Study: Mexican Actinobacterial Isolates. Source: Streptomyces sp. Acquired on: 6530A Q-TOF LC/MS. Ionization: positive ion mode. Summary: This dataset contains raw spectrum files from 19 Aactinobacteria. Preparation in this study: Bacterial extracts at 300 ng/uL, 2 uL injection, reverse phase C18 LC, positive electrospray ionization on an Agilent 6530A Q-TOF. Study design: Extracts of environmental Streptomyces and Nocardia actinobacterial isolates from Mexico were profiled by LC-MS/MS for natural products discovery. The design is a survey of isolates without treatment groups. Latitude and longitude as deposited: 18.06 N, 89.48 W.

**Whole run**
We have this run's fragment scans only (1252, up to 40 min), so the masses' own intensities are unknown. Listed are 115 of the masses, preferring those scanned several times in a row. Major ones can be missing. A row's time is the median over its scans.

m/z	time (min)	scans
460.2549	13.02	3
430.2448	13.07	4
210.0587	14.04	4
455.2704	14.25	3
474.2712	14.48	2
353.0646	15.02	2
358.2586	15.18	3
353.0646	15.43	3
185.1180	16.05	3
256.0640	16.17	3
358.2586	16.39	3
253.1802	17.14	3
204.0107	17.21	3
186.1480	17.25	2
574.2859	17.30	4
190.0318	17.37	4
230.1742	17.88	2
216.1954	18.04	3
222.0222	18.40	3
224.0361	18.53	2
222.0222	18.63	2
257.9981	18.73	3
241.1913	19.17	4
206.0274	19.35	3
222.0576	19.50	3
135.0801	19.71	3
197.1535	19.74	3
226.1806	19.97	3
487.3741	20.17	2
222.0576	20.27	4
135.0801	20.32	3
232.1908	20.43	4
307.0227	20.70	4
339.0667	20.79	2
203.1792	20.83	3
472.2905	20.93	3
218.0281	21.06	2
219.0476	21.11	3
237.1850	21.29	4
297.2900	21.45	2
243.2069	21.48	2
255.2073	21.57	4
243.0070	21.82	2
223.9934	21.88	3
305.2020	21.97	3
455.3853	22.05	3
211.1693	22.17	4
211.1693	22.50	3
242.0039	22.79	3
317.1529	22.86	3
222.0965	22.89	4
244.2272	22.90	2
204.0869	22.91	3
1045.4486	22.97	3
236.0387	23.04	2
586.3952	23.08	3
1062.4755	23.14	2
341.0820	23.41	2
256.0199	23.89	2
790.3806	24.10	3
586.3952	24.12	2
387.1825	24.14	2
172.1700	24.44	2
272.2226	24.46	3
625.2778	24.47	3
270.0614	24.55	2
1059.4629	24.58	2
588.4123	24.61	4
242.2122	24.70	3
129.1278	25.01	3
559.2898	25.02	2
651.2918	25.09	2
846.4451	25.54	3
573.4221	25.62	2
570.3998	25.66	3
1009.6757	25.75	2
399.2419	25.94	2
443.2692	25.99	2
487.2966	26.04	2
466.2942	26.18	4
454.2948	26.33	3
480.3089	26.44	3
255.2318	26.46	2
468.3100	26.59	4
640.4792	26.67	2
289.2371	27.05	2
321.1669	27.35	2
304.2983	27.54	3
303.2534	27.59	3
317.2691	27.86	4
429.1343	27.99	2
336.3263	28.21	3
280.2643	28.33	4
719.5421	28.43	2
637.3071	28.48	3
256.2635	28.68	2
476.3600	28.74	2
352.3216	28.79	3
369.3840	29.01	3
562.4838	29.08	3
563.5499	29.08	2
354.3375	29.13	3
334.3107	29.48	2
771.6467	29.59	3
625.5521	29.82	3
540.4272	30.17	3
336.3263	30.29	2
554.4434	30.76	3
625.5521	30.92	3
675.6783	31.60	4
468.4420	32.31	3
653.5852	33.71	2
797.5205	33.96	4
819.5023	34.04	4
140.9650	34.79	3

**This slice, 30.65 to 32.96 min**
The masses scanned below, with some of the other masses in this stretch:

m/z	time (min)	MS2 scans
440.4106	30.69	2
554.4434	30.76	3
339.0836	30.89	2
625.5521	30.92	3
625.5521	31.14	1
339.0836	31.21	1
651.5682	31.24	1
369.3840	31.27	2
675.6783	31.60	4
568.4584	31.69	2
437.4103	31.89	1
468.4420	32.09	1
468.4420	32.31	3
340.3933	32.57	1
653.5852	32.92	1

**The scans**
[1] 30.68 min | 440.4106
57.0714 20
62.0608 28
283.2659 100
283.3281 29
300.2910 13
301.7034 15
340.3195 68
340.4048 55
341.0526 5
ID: Ion C27H54NO3+, likely [M+H]+ of C27H53NO3; structure open. A better scan would help confirm this.
Ranked candidates for C27H53NO3 [M+H]+:
- 0.18 CCCCCCCCCCCCCCCC(=O)OCCN1C(C)(C)CC(O)CC1(C)C (in silico)
- 0.82 not listed
Peaks:
- 57.0714 = C4H9+
- 62.0608 = C2H8NO+
- 283.2659 = C18H35O2+
- 300.2910 = C18H38NO2+
- 340.3195 = C21H42NO2+

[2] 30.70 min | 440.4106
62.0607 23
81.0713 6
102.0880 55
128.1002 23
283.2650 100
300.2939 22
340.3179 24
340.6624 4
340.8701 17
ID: Ion C27H54NO3+, likely [M+H]+ of C27H53NO3; structure open. A better scan would help confirm this.
Ranked candidates for C27H53NO3 [M+H]+:
- 0.18 CCCCCCCCCCCCCCCC(=O)OCCN1C(C)(C)CC(O)CC1(C)C (in silico)
- 0.82 not listed
Peaks:
- 62.0607 = C2H8NO+
- 81.0713 = C6H9+
- 283.2650 = C18H35O2+
- 340.3179 = C21H42NO2+

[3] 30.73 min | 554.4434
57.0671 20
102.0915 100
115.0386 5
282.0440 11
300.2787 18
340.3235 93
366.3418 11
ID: The ion is C32H60NO6+. Class: Fatty Acyls. A better scan would help confirm this.
Peaks:
- 102.0915 = C5H12NO+
- 115.0386 = C5H7O3+
- 340.3235 = C21H42NO2+

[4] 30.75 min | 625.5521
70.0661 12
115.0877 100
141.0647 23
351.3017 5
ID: Tentatively CCCCCCCCCCCCCCCC(=O)OC(CCCCCCCC)CCCCCCC(=O)NC(CCCN)C(=O)O or a related isomer (C37H72N2O5, [M+H]+). Class: Carboxylic acids and derivatives.
Ranked candidates for C37H72N2O5 [M+H]+:
- 0.16 CCCCCCCCCCCCCCCC(=O)OC(CCCCCCCC)CCCCCCC(=O)NC(CCCN)C(=O)O
- 0.08 5-amino-2-(9-decanoyloxydocosanoylamino)pentanoic acid, CCCCCCCCCCCCCC(CCCCCCCC(=O)NC(CCCN)C(=O)O)OC(=O)CCCCCCCCC
- 0.08 5-amino-2-(9-undecanoyloxyhenicosanoylamino)pentanoic acid, CCCCCCCCCCCCC(CCCCCCCC(=O)NC(CCCN)C(=O)O)OC(=O)CCCCCCCCCC
- 0.07 5-amino-2-(9-dodecanoyloxyicosanoylamino)pentanoic acid, CCCCCCCCCCCC(=O)OC(CCCCCCCCCCC)CCCCCCCC(=O)NC(CCCN)C(=O)O
- 0.07 5-amino-2-(9-tridecanoyloxynonadecanoylamino)pentanoic acid, CCCCCCCCCCCCC(=O)OC(CCCCCCCCCC)CCCCCCCC(=O)NC(CCCN)C(=O)O
- 0.54 not listed
Peaks:
- 70.0661 = C4H8N+
- 115.0877 = C5H11N2O+
- 141.0647 = C6H9N2O2+
- 351.3017 = C21H39N2O2+

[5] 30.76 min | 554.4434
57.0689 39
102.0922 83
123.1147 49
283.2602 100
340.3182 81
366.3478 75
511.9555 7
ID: The ion is C32H60NO6+. Class: Fatty Acyls.
Peaks:
- 57.0689 = C4H9+
- 102.0922 = C5H12NO+
- 283.2602 = C18H35O2+
- 340.3182 = C21H42NO2+

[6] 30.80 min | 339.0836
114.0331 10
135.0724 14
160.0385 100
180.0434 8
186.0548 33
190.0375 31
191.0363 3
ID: Formula candidates: C11H19N2O8S+ 0.10. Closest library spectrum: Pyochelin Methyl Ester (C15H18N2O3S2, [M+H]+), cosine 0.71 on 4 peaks; too weak to name it.

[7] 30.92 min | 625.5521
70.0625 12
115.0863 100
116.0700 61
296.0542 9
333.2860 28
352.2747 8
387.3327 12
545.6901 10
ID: Ion C37H73N2O5+, likely [M+H]+ of C37H72N2O5; structure open. Class: Carboxylic acids and derivatives. A better scan would help confirm this.
Ranked candidates for C37H72N2O5 [M+H]+:
- 0.12 Ornithine-containing lipid, CC(C)CCCCCCCCCCCC(=O)OC(CCCCCCCCCCCC(C)C)CC(=O)NC(CCCN)C(=O)O
- 0.03 5-amino-2-(9-decanoyloxydocosanoylamino)pentanoic acid, CCCCCCCCCCCCCC(CCCCCCCC(=O)NC(CCCN)C(=O)O)OC(=O)CCCCCCCCC
- 0.03 CCCCCCCCCCCCCCCC(=O)OC(CCCCCCCC)CCCCCCC(=O)NC(CCCN)C(=O)O
- 0.82 not listed
Peaks:
- 115.0863 = C5H11N2O+
- 116.0700 = C5H10NO2+

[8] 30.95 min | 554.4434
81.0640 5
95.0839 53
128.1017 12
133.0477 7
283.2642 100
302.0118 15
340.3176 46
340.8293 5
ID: The ion is C32H60NO6+. Class: Fatty Acyls. A better scan would help confirm this.
Peaks:
- 95.0839 = C7H11+
- 133.0477 = C5H9O4+
- 283.2642 = C18H35O2+
- 340.3176 = C21H42NO2+

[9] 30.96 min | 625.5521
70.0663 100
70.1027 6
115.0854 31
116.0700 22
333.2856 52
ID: Ion C37H73N2O5+, likely [M+H]+ of C37H72N2O5; structure open. Class: Carboxylic acids and derivatives.
Ranked candidates for C37H72N2O5 [M+H]+:
- 0.16 CCCCCCCCCCCCCCCC(=O)OC(CCCCCCCCCCCCC)CC(=O)NC(CCCN)C(=O)O
- 0.06 Ornithine-containing lipid, CC(C)CCCCCCCCCCCC(=O)OC(CCCCCCCCCCCC(C)C)CC(=O)NC(CCCN)C(=O)O
- 0.05 5-amino-2-(9-decanoyloxydocosanoylamino)pentanoic acid, CCCCCCCCCCCCCC(CCCCCCCC(=O)NC(CCCN)C(=O)O)OC(=O)CCCCCCCCC
- 0.05 5-amino-2-(9-undecanoyloxyhenicosanoylamino)pentanoic acid, CCCCCCCCCCCCC(CCCCCCCC(=O)NC(CCCN)C(=O)O)OC(=O)CCCCCCCCCC
- 0.05 5-amino-2-(7-docosanoyloxydecanoylamino)pentanoic acid, CCCCCCCCCCCCCCCCCCCCCC(=O)OC(CCC)CCCCCC(=O)NC(CCCN)C(=O)O
- 0.63 not listed
Peaks:
- 70.0663 = C4H8N+
- 115.0854 = C5H11N2O+
- 116.0700 = C5H10NO2+

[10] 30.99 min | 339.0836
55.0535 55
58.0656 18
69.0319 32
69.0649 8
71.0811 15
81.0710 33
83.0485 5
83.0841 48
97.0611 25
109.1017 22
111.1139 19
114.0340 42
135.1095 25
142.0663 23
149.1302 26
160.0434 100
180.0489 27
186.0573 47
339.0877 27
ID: Ion formula probably C15H19N2O3S2+.
Ranked candidates for C15H18N2O3S2 [M+H]+:
- 0.46 Thiazostatin B, CN1C(C2CSC(c3ccccc3O)=N2)SCC1(C)C(=O)O
- 0.54 not listed
Peaks:
- 55.0535 = C4H7+
- 58.0656 = C3H8N+
- 69.0319 = C4H5O+
- 81.0710 = C6H9+
- 83.0485 = C5H7O+
- 83.0841 = C6H11+
- 109.1017 = C8H13+
- 142.0663 = C10H8N+
- 160.0434 = C6H10NO2S+
- 186.0573 = C8H12NO2S+

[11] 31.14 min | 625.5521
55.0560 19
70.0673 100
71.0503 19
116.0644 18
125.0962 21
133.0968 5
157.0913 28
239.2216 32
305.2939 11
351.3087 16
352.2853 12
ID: The ion is C37H73N2O5+. A better scan would help confirm this. Much of the strong signal is not assigned to this ion.

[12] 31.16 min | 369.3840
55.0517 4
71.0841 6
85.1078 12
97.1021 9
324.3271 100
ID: Ion formula probably C23H49N2O+.
Ranked candidates for C23H48N2O [M+H]+:
- 0.26 Stearamidopropyl dimethylamine, CCCCCCCCCCCCCCCCCC(=O)NCCCN(C)C
- 0.15 N-[3-(dimethylamino)propyl]-16-methylheptadecanamide, CC(C)CCCCCCCCCCCCCCC(=O)NCCCN(C)C
- 0.59 not listed
Peaks:
- 71.0841 = C5H11+
- 97.1021 = C7H13+
- 324.3271 = C21H42NO+ (loss of C2H7N)

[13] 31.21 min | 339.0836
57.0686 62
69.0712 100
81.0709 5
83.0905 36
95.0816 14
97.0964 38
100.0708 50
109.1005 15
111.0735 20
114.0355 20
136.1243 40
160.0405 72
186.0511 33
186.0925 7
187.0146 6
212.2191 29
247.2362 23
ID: Fragments with one fitting formula: 81.0709 C6H9+, 69.0712 C5H9+, 57.0686 C4H9+. No confident formula. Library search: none.

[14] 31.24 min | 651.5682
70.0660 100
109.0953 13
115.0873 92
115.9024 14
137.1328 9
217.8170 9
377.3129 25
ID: Ion C39H75N2O5+, likely [M+H]+ of C39H74N2O5; structure open. Class: Carboxylic acids and derivatives.
Ranked candidates for C39H74N2O5 [M+H]+:
- 0.12 CCCCCCCCC=CCCCCCCCC(=O)OC(CCCCCCCCCCCCC)CC(=O)NC(CCCN)C(=O)O (in silico)
- 0.08 CCCCCCCCC=CCCCCCCCC(=O)OC(CCCCCCCC)CCCCCCC(=O)NC(CCCN)C(=O)O
- 0.05 CCCCCCC=CCCCCCCCC(=O)OC(CCCCCCCCC)CCCCCCCC(=O)NC(CCCN)C(=O)O
- 0.75 not listed
Peaks:
- 70.0660 = C4H8N+
- 115.0873 = C5H11N2O+
- 137.1328 = C10H17+

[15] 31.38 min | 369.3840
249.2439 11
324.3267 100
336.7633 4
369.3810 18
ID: Ion C23H49N2O+, likely [M+H]+ of C23H48N2O; structure open.
Ranked candidates for C23H48N2O [M+H]+:
- 0.44 Stearamidopropyl dimethylamine, CCCCCCCCCCCCCCCCCC(=O)NCCCN(C)C
- 0.27 N-[3-(dimethylamino)propyl]-16-methylheptadecanamide, CC(C)CCCCCCCCCCCCCCC(=O)NCCCN(C)C
- 0.07 N-[1-(dimethylamino)propan-2-yl]octadecanamide, CCCCCCCCCCCCCCCCCC(=O)NC(C)CN(C)C
- 0.22 not listed
Peaks:
- 324.3267 = C21H42NO+ (loss of C2H7N)
- 369.3810 = C23H49N2O+ precursor

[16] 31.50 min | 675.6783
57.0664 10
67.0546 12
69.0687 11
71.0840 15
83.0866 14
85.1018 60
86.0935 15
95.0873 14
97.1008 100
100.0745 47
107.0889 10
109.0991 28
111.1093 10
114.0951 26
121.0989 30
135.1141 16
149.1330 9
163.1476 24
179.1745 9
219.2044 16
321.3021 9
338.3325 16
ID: The ion is C44H87N2O2+. A better scan would help confirm this.
Peaks:
- 67.0546 = C5H7+
- 69.0687 = C5H9+
- 71.0840 = C5H11+
- 83.0866 = C6H11+
- 85.1018 = C6H13+
- 97.1008 = C7H13+
- 100.0745 = C5H10NO+
- 109.0991 = C8H13+
- 135.1141 = C5H15N2O2+
- 149.1330 = C11H17+
- 163.1476 = C12H19+
- 219.2044 = C11H27N2O2+

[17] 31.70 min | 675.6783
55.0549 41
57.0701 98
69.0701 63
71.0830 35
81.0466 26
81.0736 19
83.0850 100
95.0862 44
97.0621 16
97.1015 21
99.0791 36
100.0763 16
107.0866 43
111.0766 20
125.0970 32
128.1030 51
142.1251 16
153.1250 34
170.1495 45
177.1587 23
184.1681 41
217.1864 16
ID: Formula candidates: C44H87N2O2+ 0.67. Under C44H87N2O2+: fragments: 184.1681 C11H22NO+, 177.1587 C8H21N2O2+, 125.0970 C8H13O+, 107.0866 C8H11+, 100.0763 C5H10NO+, 99.0791 C6H11O+, 97.1015 C7H13+, 95.0862 C7H11+, 83.0850 C6H11+, 69.0701 C5H9+, 57.0701 C4H9+, 55.0549 C4H7+. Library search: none.

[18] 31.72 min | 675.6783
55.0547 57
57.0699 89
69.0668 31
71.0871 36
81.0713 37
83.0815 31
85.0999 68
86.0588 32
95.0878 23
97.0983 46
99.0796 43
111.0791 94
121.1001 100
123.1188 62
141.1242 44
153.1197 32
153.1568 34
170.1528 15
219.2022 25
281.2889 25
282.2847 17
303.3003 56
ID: Formula candidates: C44H87N2O2+ 0.65. Under C44H87N2O2+: fragment formulas: 303.3003 C17H39N2O2+, 170.1528 C10H20NO+, 121.1001 C9H13+, 111.0791 C7H11O+, 99.0796 C6H11O+, 86.0588 C4H8NO+, 85.0999 C6H13+, 81.0713 C6H9+, 71.0871 C5H11+, 57.0699 C4H9+, 55.0547 C4H7+. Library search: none.

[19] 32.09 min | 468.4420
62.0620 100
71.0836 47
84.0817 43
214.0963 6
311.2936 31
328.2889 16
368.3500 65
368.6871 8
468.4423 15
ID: Ion formula probably C29H58NO3+.
Ranked candidates for C29H57NO3 [M+H]+:
- 0.24 CCCCCCCCCCCCCCCCCC(=O)OCCN1C(C)(C)CC(O)CC1(C)C
- 0.76 not listed
Peaks:
- 71.0836 = C5H11+
- 84.0817 = C5H10N+
- 311.2936 = C20H39O2+
- 368.3500 = C23H46NO2+
- 468.4423 = C29H58NO3+ precursor

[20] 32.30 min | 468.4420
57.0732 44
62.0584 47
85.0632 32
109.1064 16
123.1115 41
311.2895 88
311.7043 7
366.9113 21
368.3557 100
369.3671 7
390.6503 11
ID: Ion formula probably C29H58NO3+. A better scan would help confirm this. Much of the strong signal is not assigned to this ion.

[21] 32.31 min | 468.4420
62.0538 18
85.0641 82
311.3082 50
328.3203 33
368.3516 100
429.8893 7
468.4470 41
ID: Ion formula probably C29H58NO3+.
Ranked candidates for C29H57NO3 [M+H]+:
- 0.20 CCCCCCCCCCCCCCCCCCOC(=O)CN1C(C)(C)CC(O)CC1(C)C
- 0.08 CCCCCCCCCCCCCCCCCC(=O)OCCN1C(C)(C)CC(O)CC1(C)C
- 0.72 not listed
Peaks:
- 85.0641 = C5H9O+
- 328.3203 = C20H42NO2+
- 368.3516 = C23H46NO2+

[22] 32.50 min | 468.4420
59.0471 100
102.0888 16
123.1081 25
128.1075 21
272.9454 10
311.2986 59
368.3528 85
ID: Ion formula probably C29H58NO3+. A better scan would help confirm this.
Ranked candidates for C29H57NO3 [M+H]+:
- 0.21 CCCCCCCCCCCCCCCCCC(=O)OCCN1C(C)(C)CC(O)CC1(C)C
- 0.79 not listed
Peaks:
- 59.0471 = C3H7O+
- 128.1075 = C7H14NO+
- 368.3528 = C23H46NO2+

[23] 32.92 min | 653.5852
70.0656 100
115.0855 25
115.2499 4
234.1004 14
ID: Ion formula probably C39H77N2O5+.
Ranked candidates for C39H76N2O5 [M+H]+:
- 0.26 CCCCCCCCCCCCCCCCC(=O)OC(CCCCCCCCCCCCCC)CC(=O)NC(CCCN)C(=O)O
- 0.74 not listed
Peaks:
- 70.0656 = C4H8N+
- 115.0855 = C5H11N2O+

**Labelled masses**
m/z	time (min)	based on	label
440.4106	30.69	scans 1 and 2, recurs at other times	probably C27H53NO3 [M+H]+ (perhaps background, or a peak's tail)
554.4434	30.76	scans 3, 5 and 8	probably C32H60NO6+
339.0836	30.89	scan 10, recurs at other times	tentatively C15H19N2O3S2+ (perhaps background, or a peak's tail)
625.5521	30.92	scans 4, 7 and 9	tentatively CCCCCCCCCCCCCCCC(=O)OC(CCCCCCCC)CCCCCCC(=O)NC(CCCN)C(=O)O or an isomer, C37H72N2O5 [M+H]+
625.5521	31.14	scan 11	probably C37H73N2O5+ (the spectrum may be mixed)
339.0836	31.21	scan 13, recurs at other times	unlabelled (perhaps background, or a peak's tail)
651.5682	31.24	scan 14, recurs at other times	probably C39H74N2O5 [M+H]+ (perhaps background, or a peak's tail)
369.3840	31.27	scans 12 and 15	probably C23H48N2O [M+H]+
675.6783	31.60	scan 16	probably C44H87N2O2+
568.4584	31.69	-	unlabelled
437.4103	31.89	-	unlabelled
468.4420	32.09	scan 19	tentatively C29H58NO3+
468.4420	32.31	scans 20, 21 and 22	tentatively C29H58NO3+ (the spectrum may be mixed)
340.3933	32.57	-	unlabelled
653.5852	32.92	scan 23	tentatively C39H77N2O5+